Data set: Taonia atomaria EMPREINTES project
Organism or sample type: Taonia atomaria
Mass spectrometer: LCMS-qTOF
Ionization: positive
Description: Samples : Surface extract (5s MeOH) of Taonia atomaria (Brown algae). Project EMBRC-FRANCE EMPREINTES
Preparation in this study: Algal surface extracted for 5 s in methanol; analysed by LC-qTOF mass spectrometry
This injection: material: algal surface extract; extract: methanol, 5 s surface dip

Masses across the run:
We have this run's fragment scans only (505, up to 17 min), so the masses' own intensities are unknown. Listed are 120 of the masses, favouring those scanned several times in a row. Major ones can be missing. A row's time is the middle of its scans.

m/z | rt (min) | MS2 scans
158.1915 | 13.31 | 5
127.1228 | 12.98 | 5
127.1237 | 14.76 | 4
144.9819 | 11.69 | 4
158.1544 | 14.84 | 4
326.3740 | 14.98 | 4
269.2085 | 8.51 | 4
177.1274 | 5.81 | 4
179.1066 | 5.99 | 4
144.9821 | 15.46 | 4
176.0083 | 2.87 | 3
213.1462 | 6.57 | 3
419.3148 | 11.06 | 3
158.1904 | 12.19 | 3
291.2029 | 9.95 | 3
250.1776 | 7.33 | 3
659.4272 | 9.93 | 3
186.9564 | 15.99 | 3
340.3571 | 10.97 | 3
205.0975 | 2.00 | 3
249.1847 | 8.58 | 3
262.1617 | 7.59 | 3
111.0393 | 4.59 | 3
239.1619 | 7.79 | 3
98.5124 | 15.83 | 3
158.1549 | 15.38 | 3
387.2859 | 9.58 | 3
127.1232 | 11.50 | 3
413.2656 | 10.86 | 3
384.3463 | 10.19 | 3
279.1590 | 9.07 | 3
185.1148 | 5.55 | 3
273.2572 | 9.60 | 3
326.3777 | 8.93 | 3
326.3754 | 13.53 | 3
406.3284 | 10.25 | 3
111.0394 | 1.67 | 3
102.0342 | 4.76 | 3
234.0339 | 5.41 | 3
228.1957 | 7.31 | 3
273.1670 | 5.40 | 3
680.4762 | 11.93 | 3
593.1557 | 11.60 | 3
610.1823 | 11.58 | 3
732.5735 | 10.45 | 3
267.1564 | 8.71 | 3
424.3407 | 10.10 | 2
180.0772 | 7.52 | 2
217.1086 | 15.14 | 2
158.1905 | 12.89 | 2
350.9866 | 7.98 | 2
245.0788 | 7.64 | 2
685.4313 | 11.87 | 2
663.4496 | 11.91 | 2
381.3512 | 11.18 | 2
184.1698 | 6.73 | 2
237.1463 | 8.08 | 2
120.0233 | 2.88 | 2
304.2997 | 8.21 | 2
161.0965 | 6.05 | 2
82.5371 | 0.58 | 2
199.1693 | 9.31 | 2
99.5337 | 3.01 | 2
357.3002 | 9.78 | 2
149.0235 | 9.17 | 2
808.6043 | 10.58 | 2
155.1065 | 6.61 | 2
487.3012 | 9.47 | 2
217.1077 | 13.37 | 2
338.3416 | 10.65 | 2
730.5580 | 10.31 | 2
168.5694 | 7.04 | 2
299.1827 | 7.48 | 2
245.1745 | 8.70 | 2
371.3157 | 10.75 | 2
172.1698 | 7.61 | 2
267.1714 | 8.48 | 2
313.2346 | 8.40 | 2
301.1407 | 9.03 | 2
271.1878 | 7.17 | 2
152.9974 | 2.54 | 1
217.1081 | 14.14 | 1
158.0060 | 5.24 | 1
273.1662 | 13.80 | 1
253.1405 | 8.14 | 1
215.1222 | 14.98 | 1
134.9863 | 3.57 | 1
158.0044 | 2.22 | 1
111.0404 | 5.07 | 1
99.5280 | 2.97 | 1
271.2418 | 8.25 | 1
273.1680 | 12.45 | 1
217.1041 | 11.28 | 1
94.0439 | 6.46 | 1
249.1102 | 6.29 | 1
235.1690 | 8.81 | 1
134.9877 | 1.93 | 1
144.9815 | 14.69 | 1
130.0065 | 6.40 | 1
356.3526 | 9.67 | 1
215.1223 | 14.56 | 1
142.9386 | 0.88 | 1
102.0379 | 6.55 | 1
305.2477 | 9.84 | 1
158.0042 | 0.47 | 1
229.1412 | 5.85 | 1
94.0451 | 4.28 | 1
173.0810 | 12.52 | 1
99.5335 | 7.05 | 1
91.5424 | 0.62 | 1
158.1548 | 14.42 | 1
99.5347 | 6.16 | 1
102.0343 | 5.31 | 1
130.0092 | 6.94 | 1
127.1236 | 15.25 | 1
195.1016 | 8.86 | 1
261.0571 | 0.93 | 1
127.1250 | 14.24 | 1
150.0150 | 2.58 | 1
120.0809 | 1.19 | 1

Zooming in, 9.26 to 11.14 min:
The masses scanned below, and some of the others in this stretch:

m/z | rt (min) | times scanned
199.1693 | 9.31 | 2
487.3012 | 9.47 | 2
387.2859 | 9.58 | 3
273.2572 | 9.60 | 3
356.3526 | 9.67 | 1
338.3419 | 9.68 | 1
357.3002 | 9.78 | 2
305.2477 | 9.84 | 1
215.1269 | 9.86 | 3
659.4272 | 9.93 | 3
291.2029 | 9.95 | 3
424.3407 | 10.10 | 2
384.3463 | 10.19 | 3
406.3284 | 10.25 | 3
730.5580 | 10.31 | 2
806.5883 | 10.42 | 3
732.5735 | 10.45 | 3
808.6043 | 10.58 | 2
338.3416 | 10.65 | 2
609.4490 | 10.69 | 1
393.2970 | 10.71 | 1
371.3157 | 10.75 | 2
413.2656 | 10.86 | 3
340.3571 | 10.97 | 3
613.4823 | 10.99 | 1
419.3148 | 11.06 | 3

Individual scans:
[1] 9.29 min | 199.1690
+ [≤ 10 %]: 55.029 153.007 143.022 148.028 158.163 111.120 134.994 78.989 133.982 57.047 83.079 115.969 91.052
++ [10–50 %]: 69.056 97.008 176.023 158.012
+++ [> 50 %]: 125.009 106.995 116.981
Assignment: Ion formula probably C12H23O2+. This scan alone may not settle the call. Much of the strong signal is not assigned to this ion.

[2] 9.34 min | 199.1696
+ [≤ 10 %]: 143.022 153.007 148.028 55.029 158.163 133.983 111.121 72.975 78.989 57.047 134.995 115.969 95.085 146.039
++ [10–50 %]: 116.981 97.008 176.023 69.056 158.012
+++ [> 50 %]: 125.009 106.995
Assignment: Ion formula probably C12H23O2+. This scan alone may not settle the call. Much of the strong signal is not assigned to this ion.

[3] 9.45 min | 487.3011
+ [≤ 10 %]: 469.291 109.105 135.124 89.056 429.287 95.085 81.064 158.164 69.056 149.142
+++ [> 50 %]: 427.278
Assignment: Ion formula probably C27H44NaO6+. This scan alone may not settle the call.

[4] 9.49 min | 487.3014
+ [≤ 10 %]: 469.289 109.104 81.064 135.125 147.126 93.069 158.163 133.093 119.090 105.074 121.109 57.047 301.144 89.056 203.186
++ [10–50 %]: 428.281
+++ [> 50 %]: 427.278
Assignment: Ion formula probably C27H44NaO6+. This scan alone may not settle the call.

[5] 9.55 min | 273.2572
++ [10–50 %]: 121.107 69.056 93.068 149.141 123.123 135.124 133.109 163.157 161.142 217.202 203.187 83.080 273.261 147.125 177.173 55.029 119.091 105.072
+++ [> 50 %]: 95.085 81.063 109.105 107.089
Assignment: Ion formula probably C20H33+. Much of the strong signal is not assigned to this ion.

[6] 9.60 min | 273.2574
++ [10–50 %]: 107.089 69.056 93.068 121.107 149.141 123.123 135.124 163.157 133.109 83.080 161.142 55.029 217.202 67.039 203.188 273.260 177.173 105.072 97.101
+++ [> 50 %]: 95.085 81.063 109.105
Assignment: Ion formula probably C20H33+. Much of the strong signal is not assigned to this ion.

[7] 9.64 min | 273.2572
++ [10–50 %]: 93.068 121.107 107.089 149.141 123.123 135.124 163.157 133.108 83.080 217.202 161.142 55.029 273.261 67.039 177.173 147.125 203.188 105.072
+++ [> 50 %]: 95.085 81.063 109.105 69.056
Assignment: Ion formula probably C20H33+. Much of the strong signal is not assigned to this ion.

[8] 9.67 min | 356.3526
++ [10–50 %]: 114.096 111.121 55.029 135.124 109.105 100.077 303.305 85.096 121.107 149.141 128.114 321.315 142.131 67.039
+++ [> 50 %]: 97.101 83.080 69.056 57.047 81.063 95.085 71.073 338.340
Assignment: Ion C22H46NO2+, likely [M+H]+ of C22H45NO2; structure open. Much of the strong signal is not assigned to this ion.

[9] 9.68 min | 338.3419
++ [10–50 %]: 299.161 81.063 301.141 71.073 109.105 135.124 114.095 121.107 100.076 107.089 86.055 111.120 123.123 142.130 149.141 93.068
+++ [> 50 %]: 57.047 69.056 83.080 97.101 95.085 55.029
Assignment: Comes out with scan 8, and the two masses fit one molecule, C22H45NO2, as [M+H]+ there and [M+H-H2O]+ here. The ion is then C22H44NO+.

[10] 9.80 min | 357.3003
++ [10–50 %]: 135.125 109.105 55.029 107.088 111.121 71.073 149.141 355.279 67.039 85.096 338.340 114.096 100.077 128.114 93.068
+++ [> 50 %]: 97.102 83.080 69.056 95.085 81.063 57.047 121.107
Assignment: Ion formula probably C21H41O4+. This scan alone may not settle the call. Much of the strong signal is not assigned to this ion.

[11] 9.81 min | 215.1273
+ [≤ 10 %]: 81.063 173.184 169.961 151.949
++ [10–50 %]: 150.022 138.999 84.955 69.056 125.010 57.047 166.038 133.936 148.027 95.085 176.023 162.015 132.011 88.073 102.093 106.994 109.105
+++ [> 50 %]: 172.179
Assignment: Not annotated.

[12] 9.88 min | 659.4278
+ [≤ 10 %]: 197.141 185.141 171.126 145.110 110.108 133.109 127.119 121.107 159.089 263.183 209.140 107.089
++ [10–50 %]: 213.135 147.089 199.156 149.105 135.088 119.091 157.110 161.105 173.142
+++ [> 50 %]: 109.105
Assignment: Composition C42H59O6+; not identified further. This scan alone may not settle the call. Much of the strong signal is not assigned to this ion.

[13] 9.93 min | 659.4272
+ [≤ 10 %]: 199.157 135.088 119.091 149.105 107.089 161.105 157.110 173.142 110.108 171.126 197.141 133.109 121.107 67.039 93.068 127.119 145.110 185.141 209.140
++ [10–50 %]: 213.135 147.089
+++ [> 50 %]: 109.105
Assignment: Composition C42H59O6+; not identified further. This scan alone may not settle the call. Much of the strong signal is not assigned to this ion.

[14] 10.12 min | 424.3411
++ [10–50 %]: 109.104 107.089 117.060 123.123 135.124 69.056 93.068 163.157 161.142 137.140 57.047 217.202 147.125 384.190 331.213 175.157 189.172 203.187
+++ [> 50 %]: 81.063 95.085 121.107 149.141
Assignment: Composition C25H46NO4+; not identified further. Much of the strong signal is not assigned to this ion.

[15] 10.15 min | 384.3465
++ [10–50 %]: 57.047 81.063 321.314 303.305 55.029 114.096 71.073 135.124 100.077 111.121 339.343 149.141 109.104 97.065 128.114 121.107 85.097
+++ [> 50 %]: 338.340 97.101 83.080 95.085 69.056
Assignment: Composition C23H46NO3+; not identified further. Much of the strong signal is not assigned to this ion.

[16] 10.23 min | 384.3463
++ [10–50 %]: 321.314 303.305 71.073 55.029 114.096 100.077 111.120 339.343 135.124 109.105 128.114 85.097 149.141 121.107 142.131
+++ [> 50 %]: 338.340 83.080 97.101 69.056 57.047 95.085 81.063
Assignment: Composition C23H46NO3+; not identified further. Much of the strong signal is not assigned to this ion.

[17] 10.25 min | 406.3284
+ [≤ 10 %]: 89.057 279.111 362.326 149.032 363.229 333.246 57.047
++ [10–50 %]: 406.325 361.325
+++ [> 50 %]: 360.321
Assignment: Composition C23H45NNaO3+; not identified further. Another ion of the same compound would help confirm this.

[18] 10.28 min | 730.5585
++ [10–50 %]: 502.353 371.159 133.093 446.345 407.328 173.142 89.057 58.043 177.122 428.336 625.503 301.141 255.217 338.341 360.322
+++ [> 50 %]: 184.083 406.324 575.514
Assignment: Ion formula probably C44H76NO7+.
Assigned peaks: m/z 184.083 C5H14NO6+ | m/z 338.341 C22H44NO+ | m/z 428.336 C24H46NO5+ | m/z 446.345 C24H48NO6+ | m/z 502.353 C30H48NO5+ | m/z 625.503 C37H69O7+ (loss of C7H7N)

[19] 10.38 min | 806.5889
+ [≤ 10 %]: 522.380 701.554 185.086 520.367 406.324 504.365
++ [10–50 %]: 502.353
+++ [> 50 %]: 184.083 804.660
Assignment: Ion formula probably C50H80NO7+.
Assigned peaks: m/z 184.083 C5H14NO6+ | m/z 502.353 C30H48NO5+ | m/z 504.365 C30H50NO5+ | m/z 520.367 C30H50NO6+ | m/z 522.380 C30H52NO6+ | m/z 701.554 C47H73O4+ (loss of C3H7NO3)

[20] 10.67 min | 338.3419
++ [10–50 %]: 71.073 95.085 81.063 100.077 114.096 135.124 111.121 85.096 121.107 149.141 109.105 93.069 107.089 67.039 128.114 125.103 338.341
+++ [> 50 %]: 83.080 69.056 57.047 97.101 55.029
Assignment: Ion formula probably C22H44NO+. This scan alone may not settle the call. Much of the strong signal is not assigned to this ion.

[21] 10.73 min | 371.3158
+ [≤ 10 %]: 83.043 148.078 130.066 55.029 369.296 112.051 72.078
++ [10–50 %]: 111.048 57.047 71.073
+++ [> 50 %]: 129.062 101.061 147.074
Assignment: Ion formula probably C22H43O4+. This scan alone may not settle the call. Much of the strong signal is not assigned to this ion.

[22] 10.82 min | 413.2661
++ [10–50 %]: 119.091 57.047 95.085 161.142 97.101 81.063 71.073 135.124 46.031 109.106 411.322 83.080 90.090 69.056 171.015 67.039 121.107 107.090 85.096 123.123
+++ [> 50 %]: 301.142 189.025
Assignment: Composition C24H38NaO4+; not identified further. This scan alone may not settle the call.

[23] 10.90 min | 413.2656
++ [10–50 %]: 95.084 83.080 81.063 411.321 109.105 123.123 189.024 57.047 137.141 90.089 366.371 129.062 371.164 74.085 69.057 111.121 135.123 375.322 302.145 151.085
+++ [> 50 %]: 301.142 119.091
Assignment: Ion formula probably C24H38NaO4+. This scan alone may not settle the call.

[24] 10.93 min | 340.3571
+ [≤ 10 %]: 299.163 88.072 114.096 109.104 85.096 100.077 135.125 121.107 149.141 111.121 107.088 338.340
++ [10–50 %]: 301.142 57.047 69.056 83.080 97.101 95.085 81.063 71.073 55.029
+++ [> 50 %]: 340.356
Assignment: Ion formula probably C22H46NO+.

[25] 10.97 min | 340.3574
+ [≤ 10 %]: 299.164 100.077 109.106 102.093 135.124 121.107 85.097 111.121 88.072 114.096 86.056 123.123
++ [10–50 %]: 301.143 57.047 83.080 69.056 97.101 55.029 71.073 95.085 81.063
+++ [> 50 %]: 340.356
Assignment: Ion C22H46NO+, likely [M+H]+ of C22H45NO; structure open.

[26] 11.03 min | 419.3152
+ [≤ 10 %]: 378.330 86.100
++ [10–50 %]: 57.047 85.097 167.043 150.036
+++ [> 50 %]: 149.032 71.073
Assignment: Ion formula probably C26H43O4+. This scan alone may not settle the call. Much of the strong signal is not assigned to this ion.

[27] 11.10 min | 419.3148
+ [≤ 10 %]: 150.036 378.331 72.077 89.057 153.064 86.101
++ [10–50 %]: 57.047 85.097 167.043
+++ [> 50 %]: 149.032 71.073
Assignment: Ion formula probably C26H43O4+. This scan alone may not settle the call. Much of the strong signal is not assigned to this ion.

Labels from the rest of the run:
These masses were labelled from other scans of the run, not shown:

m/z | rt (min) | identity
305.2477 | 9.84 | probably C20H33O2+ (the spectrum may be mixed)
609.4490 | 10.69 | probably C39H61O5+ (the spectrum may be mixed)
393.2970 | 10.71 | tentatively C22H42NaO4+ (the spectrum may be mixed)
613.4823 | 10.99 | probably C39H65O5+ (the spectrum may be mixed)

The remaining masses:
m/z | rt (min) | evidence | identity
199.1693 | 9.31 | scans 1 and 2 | tentatively C12H23O2+ (the spectrum may be mixed)
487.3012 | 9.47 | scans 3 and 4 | tentatively C27H44NaO6+
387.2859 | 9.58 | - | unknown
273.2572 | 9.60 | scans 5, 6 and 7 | tentatively C20H33+ (the spectrum may be mixed)
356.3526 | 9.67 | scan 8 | probably C22H45NO2 [M+H]+ (the spectrum may be mixed)
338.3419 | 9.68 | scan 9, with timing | probably [M+H-H2O]+ of the molecule that gives 356.3526 (C22H45NO2)
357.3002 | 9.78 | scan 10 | tentatively C21H41O4+ (the spectrum may be mixed)
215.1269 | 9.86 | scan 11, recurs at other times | unknown (perhaps background, or a peak's tail)
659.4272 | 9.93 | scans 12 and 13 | probably C42H59O6+ (the spectrum may be mixed)
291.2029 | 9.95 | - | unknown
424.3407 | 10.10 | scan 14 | probably C25H46NO4+ (the spectrum may be mixed)
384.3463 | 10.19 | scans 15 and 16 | probably C23H46NO3+ (the spectrum may be mixed)
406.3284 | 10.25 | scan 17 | probably C23H45NNaO3+
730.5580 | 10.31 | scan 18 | tentatively C44H76NO7+
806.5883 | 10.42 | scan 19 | tentatively C50H80NO7+
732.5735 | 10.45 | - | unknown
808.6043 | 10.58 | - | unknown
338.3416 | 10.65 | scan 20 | tentatively C22H44NO+ (the spectrum may be mixed)
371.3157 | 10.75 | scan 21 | tentatively C22H43O4+ (the spectrum may be mixed)
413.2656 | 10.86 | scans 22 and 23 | probably C24H38NaO4+
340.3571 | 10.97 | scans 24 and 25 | probably C22H45NO [M+H]+
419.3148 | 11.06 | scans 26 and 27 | tentatively C26H43O4+ (the spectrum may be mixed)

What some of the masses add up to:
- At 9.67 min, 2 masses probably come from one molecule, C22H45NO2: 356.3526 [M+H]+ and 338.3419 [M+H-H2O]+.